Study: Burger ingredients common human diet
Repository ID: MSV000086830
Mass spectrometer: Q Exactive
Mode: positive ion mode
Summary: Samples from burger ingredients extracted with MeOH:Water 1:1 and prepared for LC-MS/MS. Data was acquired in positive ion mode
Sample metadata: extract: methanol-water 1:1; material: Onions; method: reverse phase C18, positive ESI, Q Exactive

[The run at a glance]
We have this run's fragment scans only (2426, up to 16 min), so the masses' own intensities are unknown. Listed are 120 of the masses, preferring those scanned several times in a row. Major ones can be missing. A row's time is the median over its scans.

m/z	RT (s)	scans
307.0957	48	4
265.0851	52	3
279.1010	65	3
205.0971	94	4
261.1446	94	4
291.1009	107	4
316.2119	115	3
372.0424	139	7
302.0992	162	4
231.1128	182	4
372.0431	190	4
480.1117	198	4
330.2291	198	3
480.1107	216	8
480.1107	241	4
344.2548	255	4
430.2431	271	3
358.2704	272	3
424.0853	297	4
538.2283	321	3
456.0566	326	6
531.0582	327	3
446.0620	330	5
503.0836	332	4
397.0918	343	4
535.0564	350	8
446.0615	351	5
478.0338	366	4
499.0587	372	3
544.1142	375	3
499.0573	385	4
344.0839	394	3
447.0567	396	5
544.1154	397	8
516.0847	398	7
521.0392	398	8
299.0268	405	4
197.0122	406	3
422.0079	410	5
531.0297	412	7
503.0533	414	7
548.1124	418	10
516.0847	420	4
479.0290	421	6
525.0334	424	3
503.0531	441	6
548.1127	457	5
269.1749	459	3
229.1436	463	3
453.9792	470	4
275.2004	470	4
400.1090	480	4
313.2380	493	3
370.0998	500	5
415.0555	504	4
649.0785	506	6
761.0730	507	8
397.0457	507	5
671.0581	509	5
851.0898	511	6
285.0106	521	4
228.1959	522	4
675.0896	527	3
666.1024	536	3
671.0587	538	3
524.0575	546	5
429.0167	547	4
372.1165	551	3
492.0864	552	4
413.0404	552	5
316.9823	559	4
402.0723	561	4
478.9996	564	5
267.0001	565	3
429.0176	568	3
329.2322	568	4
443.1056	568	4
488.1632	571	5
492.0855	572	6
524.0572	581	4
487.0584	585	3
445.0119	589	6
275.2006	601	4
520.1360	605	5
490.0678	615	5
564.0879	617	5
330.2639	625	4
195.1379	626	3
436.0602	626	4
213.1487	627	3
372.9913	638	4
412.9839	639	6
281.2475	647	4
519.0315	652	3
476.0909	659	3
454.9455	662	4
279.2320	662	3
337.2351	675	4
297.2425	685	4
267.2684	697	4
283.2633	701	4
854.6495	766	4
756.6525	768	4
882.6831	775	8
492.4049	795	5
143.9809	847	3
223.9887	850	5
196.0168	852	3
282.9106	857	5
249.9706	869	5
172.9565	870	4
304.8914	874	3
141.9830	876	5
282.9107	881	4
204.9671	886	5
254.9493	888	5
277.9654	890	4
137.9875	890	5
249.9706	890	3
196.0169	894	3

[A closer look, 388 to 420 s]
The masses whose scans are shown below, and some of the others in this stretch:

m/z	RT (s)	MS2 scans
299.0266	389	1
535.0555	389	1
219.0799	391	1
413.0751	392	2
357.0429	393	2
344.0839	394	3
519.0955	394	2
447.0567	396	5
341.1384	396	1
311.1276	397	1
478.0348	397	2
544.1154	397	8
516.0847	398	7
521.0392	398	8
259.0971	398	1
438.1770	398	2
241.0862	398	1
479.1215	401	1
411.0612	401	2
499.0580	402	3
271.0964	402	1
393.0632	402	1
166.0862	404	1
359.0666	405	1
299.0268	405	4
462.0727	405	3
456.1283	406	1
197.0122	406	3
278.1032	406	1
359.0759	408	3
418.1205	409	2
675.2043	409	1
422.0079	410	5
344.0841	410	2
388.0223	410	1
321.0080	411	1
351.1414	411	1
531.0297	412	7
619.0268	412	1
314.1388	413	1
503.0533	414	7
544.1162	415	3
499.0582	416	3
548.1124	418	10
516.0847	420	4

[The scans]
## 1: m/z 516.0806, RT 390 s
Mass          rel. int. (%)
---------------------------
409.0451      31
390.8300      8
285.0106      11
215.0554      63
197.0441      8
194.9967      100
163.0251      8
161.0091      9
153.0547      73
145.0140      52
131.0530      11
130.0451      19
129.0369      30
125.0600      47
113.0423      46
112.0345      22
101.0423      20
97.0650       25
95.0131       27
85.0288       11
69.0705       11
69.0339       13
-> The ion is best explained as C20H22NO13S+.
Peak assignments:
  69.0339 C4H5O+
  69.0705 C5H9+
  85.0288 C4H5O2+
  95.0131 C5H3O2+
  97.0650 C6H9O+
  101.0423 C5H9S+
  113.0423 C6H9S+
  125.0600 C7H9O2+
  129.0369 C6H9OS+
  131.0530 C6H11OS+
  145.0140 C5H5O5+
  153.0547 C8H9O3+
  161.0091 C5H5O6+
  194.9967 C5H7O6S+
  197.0441 C9H9O5+
  215.0554 C9H11O6+
  285.0106 C7H9O12+
  409.0451 C14H17O12S+

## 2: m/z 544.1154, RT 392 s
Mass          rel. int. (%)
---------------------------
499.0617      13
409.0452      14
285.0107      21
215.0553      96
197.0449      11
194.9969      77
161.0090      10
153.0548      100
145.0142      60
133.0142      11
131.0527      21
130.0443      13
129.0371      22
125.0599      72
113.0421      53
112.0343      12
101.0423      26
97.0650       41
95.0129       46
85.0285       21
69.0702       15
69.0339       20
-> Level 4: C19H30NO13S2+.
Peak assignments:
  69.0339 C4H5O+
  69.0702 C5H9+
  85.0285 C4H5O2+
  95.0129 C5H3O2+
  97.0650 C6H9O+
  101.0423 C5H9S+
  113.0421 C6H9S+
  125.0599 C7H9O2+
  129.0371 C6H9OS+
  131.0527 C6H11OS+
  153.0548 C8H9O3+
  194.9969 C5H7O6S+
  285.0107 C8H13O7S2+
  409.0452 C14H17O12S+

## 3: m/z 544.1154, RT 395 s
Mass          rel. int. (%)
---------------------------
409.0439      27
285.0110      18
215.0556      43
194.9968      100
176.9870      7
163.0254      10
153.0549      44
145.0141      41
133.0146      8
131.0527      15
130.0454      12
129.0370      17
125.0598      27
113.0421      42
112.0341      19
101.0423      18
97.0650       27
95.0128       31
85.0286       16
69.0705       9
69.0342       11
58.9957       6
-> The ion is best explained as C19H30NO13S2+.
Peak assignments:
  58.9957 C2H3S+
  69.0342 C4H5O+
  69.0705 C5H9+
  85.0286 C4H5O2+
  95.0128 C5H3O2+
  97.0650 C6H9O+
  101.0423 C5H9S+
  113.0421 C6H9S+
  125.0598 C7H9O2+
  129.0370 C6H9OS+
  131.0527 C6H11OS+
  133.0146 C5H9S2+
  153.0549 C8H9O3+
  163.0254 C6H11OS2+
  194.9968 C5H7O6S+
  285.0110 C8H13O7S2+
  409.0439 C14H17O12S+

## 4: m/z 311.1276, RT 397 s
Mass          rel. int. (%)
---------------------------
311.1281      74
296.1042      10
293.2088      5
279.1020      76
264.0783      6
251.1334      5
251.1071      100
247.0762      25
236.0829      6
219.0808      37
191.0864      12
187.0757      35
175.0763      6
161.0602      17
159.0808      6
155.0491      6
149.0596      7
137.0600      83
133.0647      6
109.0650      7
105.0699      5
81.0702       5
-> Ion formula C19H19O4+; adduct and structure open.
Peak assignments:
  81.0702 C6H9+
  105.0699 C8H9+
  109.0650 C7H9O+
  133.0647 C9H9O+
  137.0600 C8H9O2+
  149.0596 C9H9O2+
  155.0491 C11H7O+
  159.0808 C11H11O+
  161.0602 C10H9O2+
  175.0763 C11H11O2+
  187.0757 C12H11O2+
  191.0864 C15H11+
  219.0808 C16H11O+
  247.0762 C17H11O2+
  251.1071 C17H15O2+
  279.1020 C18H15O3+
  311.1281 C19H19O4+ precursor

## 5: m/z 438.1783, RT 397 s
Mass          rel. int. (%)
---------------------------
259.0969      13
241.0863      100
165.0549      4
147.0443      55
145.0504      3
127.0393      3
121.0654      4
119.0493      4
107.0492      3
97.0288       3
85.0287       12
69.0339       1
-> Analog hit: 2-Hydroxy-4-(2-hydroxyethyl)phenyl-beta-D-glucopyranoside | OCCc1ccc(OC2OC(CO)C(O)C(O)C2O)c(O)c1 | [M+NH4]+ | delta +104.0262 | +C7H4O. (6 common, 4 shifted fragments) Likely C21H24O9, observed as [M+NH4]+. Treat the relationship as a lead only.
Peak assignments:
  69.0339 C4H5O+
  85.0287 C4H5O2+
  97.0288 C5H5O2+
  119.0493 C8H7O+
  127.0393 C6H7O3+
  145.0504 C6H9O4+
  147.0443 C9H7O2+
  165.0549 C9H9O3+
  241.0863 C15H13O3+
  259.0969 C15H15O4+

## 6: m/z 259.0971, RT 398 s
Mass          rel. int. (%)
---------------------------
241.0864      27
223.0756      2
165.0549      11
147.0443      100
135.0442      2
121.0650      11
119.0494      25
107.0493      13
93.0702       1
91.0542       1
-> Ion formula C15H15O4+; adduct and structure open. Class: Stilbenes.
Peak assignments:
  107.0493 C7H7O+
  119.0494 C8H7O+
  121.0650 C8H9O+
  147.0443 C9H7O2+
  165.0549 C9H9O3+
  241.0864 C15H13O3+

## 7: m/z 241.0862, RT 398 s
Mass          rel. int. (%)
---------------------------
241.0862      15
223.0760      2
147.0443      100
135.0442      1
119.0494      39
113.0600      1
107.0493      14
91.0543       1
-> Ion formula C15H13O3+; adduct and structure open.
Peak assignments:
  107.0493 C7H7O+
  119.0494 C8H7O+
  147.0443 C9H7O2+
  241.0862 C15H13O3+ precursor

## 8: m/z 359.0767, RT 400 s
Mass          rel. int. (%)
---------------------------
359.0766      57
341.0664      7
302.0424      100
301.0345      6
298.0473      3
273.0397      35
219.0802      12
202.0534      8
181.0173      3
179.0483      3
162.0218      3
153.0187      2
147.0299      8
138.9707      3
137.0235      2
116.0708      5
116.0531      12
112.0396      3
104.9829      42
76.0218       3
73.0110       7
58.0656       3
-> Ion C18H15O8+, likely [M+H]+ of C18H14O8; structure open. Class: Flavonoids. This scan alone may not settle the call.
Peak assignments:
  104.9829 C2HO5+
  147.0299 C5H7O5+
  219.0802 C16H11O+
  273.0397 C14H9O6+
  301.0345 C15H9O7+
  302.0424 C15H10O7+•
  341.0664 C18H13O7+
  359.0766 C18H15O8+ precursor

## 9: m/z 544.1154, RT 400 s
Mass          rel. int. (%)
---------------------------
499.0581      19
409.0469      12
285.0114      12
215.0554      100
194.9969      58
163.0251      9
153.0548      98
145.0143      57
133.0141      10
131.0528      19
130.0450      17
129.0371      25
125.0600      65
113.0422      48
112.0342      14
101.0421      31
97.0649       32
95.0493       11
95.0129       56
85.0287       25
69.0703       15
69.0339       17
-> The ion is best explained as C19H30NO13S2+.
Peak assignments:
  69.0339 C4H5O+
  69.0703 C5H9+
  85.0287 C4H5O2+
  95.0129 C5H3O2+
  95.0493 C6H7O+
  97.0649 C6H9O+
  101.0421 C5H9S+
  113.0422 C6H9S+
  125.0600 C7H9O2+
  129.0371 C6H9OS+
  131.0528 C6H11OS+
  153.0548 C8H9O3+
  163.0251 C6H11OS2+
  194.9969 C5H7O6S+
  409.0469 C11H21O12S2+
  499.0581 C17H23O13S2+

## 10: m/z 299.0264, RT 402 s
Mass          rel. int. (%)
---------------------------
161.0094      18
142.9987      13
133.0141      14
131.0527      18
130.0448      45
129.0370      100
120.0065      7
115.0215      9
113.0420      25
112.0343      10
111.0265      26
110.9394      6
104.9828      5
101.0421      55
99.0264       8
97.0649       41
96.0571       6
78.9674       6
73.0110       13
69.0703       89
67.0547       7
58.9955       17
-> Small ions: 97.0649 C6H9O+, 69.0703 C5H9+, 67.0547 C5H7+.

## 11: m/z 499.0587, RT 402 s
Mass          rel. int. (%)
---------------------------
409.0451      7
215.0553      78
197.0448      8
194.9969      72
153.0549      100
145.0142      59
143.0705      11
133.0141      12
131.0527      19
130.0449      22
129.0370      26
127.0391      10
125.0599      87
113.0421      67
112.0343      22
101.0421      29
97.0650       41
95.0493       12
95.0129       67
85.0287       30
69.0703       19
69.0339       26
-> Small ions: 153.0549 C8H9O3+, 143.0705 C7H11O3+, 127.0391 C6H7O3+, 125.0599 C7H9O2+, 97.0650 C6H9O+, 95.0493 C6H7O+, 95.0129 C5H3O2+, 85.0287 C4H5O2+, 69.0703 C5H9+, 69.0339 C4H5O+.

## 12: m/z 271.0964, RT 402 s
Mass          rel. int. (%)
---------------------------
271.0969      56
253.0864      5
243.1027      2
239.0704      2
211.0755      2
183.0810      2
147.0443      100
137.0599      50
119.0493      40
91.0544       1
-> Ion formula C16H15O4+; adduct and structure open.
Peak assignments:
  119.0493 C8H7O+
  137.0599 C8H9O2+
  147.0443 C9H7O2+
  253.0864 C16H13O3+
  271.0969 C16H15O4+ precursor

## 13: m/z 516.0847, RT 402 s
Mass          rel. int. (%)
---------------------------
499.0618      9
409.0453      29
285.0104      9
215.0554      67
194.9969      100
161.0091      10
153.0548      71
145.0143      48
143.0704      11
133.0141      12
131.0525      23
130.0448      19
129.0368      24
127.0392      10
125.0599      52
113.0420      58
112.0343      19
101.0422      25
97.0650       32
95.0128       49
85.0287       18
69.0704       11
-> Formula candidates: C17H26NO13S2+, score 0.89. Under C17H26NO13S2+: assigned ions: 409.0453 C14H17O12S+, 194.9969 C5H7O6S+, 153.0548 C8H9O3+, 143.0704 C7H11O3+, 131.0525 C6H11OS+, 129.0368 C6H9OS+, 127.0392 C6H7O3+, 125.0599 C7H9O2+, 113.0420 C6H9S+, 101.0422 C5H9S+, 97.0650 C6H9O+, 95.0128 C5H3O2+, 85.0287 C4H5O2+, 69.0704 C5H9+.

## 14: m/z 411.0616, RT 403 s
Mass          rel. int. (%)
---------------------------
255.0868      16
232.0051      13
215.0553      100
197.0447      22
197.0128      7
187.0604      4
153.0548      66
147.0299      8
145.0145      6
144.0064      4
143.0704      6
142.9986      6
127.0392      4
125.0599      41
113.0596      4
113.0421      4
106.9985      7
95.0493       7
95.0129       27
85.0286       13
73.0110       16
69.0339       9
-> Small ions: 153.0548 C8H9O3+, 143.0704 C7H11O3+, 125.0599 C7H9O2+, 95.0493 C6H7O+, 95.0129 C5H3O2+, 85.0286 C4H5O2+, 69.0339 C4H5O+. Formula candidates: C18H16N2NaO6S+, score 0.16.

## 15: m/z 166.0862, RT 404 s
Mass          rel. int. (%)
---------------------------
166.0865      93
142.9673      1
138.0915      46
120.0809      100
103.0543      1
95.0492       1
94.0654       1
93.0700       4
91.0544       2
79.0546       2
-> Ion formula C9H12NO2+; adduct and structure open.
Peak assignments:
  93.0700 C7H9+
  120.0809 C8H10N+
  138.0915 C8H12NO+
  166.0865 C9H12NO2+ precursor

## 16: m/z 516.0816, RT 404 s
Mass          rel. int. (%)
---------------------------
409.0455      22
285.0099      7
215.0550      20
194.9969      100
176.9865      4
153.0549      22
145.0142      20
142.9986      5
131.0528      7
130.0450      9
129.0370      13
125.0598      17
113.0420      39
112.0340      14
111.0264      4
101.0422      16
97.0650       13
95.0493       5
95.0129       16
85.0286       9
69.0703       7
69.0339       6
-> Small ions: 153.0549 C8H9O3+, 125.0598 C7H9O2+, 97.0650 C6H9O+, 95.0129 C5H3O2+, 85.0286 C4H5O2+, 69.0703 C5H9+, 69.0339 C4H5O+. Formula candidates: C17H26NO13S2+, score 0.32; C20H22NO13S+, score 0.30.

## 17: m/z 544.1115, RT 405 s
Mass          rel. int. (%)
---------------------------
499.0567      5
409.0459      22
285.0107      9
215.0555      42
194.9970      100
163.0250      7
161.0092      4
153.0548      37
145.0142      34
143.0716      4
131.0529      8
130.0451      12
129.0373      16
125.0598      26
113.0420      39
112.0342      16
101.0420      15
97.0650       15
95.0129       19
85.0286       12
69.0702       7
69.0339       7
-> Formula candidates: C22H26NO13S+, score 0.58. Under C22H26NO13S+: fragments: 499.0567 C20H19O13S+, 409.0459 C14H17O12S+, 215.0555 C9H11O6+, 194.9970 C5H7O6S+, 161.0092 C5H5O6+, 153.0548 C8H9O3+, 145.0142 C5H5O5+, 131.0529 C6H11OS+, 129.0373 C6H9OS+, 125.0598 C7H9O2+, 113.0420 C6H9S+, 101.0420 C5H9S+, 97.0650 C6H9O+, 95.0129 C5H3O2+, 85.0286 C4H5O2+, 69.0702 C5H9+, 69.0339 C4H5O+.

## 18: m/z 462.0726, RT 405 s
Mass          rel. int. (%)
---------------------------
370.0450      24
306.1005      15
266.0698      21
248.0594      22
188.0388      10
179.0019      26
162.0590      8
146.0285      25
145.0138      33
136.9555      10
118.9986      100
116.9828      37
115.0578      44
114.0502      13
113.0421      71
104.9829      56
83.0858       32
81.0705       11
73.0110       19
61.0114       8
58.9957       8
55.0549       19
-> Small ions: 145.0138 C5H5O5+, 83.0858 C6H11+, 81.0705 C6H9+, 55.0549 C4H7+. Formula candidates: C14H24NO12S2+, score 0.28.

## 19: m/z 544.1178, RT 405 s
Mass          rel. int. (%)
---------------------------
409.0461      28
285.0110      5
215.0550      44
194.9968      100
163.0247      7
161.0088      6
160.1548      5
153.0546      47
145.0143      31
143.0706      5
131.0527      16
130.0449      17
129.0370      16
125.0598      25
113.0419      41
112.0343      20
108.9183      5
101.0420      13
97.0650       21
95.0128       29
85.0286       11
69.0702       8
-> Small ions: 153.0546 C8H9O3+, 143.0706 C7H11O3+, 125.0598 C7H9O2+, 97.0650 C6H9O+, 95.0128 C5H3O2+, 85.0286 C4H5O2+, 69.0702 C5H9+. Formula candidates: C19H30NO13S2+, score 0.29.

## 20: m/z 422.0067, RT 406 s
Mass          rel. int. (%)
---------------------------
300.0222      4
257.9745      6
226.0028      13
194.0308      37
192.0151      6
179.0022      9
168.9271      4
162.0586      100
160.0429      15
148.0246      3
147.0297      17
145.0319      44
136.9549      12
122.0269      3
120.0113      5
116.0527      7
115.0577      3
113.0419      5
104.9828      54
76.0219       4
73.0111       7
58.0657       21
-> Small ions: 58.0657 C3H8N+.

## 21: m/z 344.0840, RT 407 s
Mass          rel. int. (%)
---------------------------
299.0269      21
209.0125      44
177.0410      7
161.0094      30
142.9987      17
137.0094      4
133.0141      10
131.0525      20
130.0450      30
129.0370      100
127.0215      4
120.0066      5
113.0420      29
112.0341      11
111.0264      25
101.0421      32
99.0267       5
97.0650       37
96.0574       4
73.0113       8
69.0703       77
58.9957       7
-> Precursor loses C2H7N to 299.0269. Small ions: 97.0650 C6H9O+, 69.0703 C5H9+. Formula candidates: C11H22NO7S2+, score 0.28.

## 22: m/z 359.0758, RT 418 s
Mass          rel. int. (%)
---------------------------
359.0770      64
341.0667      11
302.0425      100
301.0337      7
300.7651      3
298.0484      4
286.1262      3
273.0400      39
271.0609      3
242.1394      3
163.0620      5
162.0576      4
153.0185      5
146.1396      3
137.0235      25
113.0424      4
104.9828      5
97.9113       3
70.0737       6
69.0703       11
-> Ion C18H15O8+, likely [M+H]+ of C18H14O8; structure open. Class: Flavonoids.
Peak assignments:
  104.9828 C2HO5+
  137.0235 C7H5O3+
  153.0185 C7H5O4+
  273.0400 C14H9O6+
  301.0337 C15H9O7+
  302.0425 C15H10O7+•
  341.0667 C18H13O7+
  359.0770 C18H15O8+ precursor
Structure candidates for C18H14O8 [M+H]+, most likely first:
  COc1c(O)cc2oc(-c3ccc(O)cc3)c(OC(C)=O)c(=O)c2c1O 0.06
  COc1c(-c2ccc(OC(C)=O)c(O)c2)oc2cc(O)cc(O)c2c1=O (in silico) 0.04
  COc1c(-c2ccc(O)c(O)c2)oc2cc(OC(C)=O)cc(O)c2c1=O (in silico) 0.03
  COc1c(-c2ccc(O)c(OC(C)=O)c2)oc2cc(O)cc(O)c2c1=O (in silico) 0.03
  something else 0.84

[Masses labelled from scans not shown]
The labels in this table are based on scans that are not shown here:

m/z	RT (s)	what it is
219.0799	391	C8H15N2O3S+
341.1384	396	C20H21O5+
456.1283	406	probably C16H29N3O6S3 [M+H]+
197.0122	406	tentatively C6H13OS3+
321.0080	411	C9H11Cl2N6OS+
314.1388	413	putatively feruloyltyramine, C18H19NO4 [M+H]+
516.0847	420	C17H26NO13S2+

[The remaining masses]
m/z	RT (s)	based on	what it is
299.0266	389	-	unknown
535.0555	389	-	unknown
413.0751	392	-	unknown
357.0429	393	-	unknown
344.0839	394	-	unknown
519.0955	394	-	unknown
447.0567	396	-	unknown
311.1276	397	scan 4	C19H19O4+
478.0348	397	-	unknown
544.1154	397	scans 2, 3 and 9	C19H30NO13S2+
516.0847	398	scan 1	C20H22NO13S+
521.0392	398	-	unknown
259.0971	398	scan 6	C15H15O4+
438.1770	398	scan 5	probably C21H24O9 [M+NH4]+
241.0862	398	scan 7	C15H13O3+
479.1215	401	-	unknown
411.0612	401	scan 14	unknown
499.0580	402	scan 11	unknown
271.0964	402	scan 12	C16H15O4+
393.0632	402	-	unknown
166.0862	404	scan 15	C9H12NO2+
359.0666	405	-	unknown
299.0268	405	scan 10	unknown
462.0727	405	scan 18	unknown
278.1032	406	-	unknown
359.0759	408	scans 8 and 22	probably C18H14O8 [M+H]+
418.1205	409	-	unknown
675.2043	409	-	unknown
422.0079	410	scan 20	unknown
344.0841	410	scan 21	unknown
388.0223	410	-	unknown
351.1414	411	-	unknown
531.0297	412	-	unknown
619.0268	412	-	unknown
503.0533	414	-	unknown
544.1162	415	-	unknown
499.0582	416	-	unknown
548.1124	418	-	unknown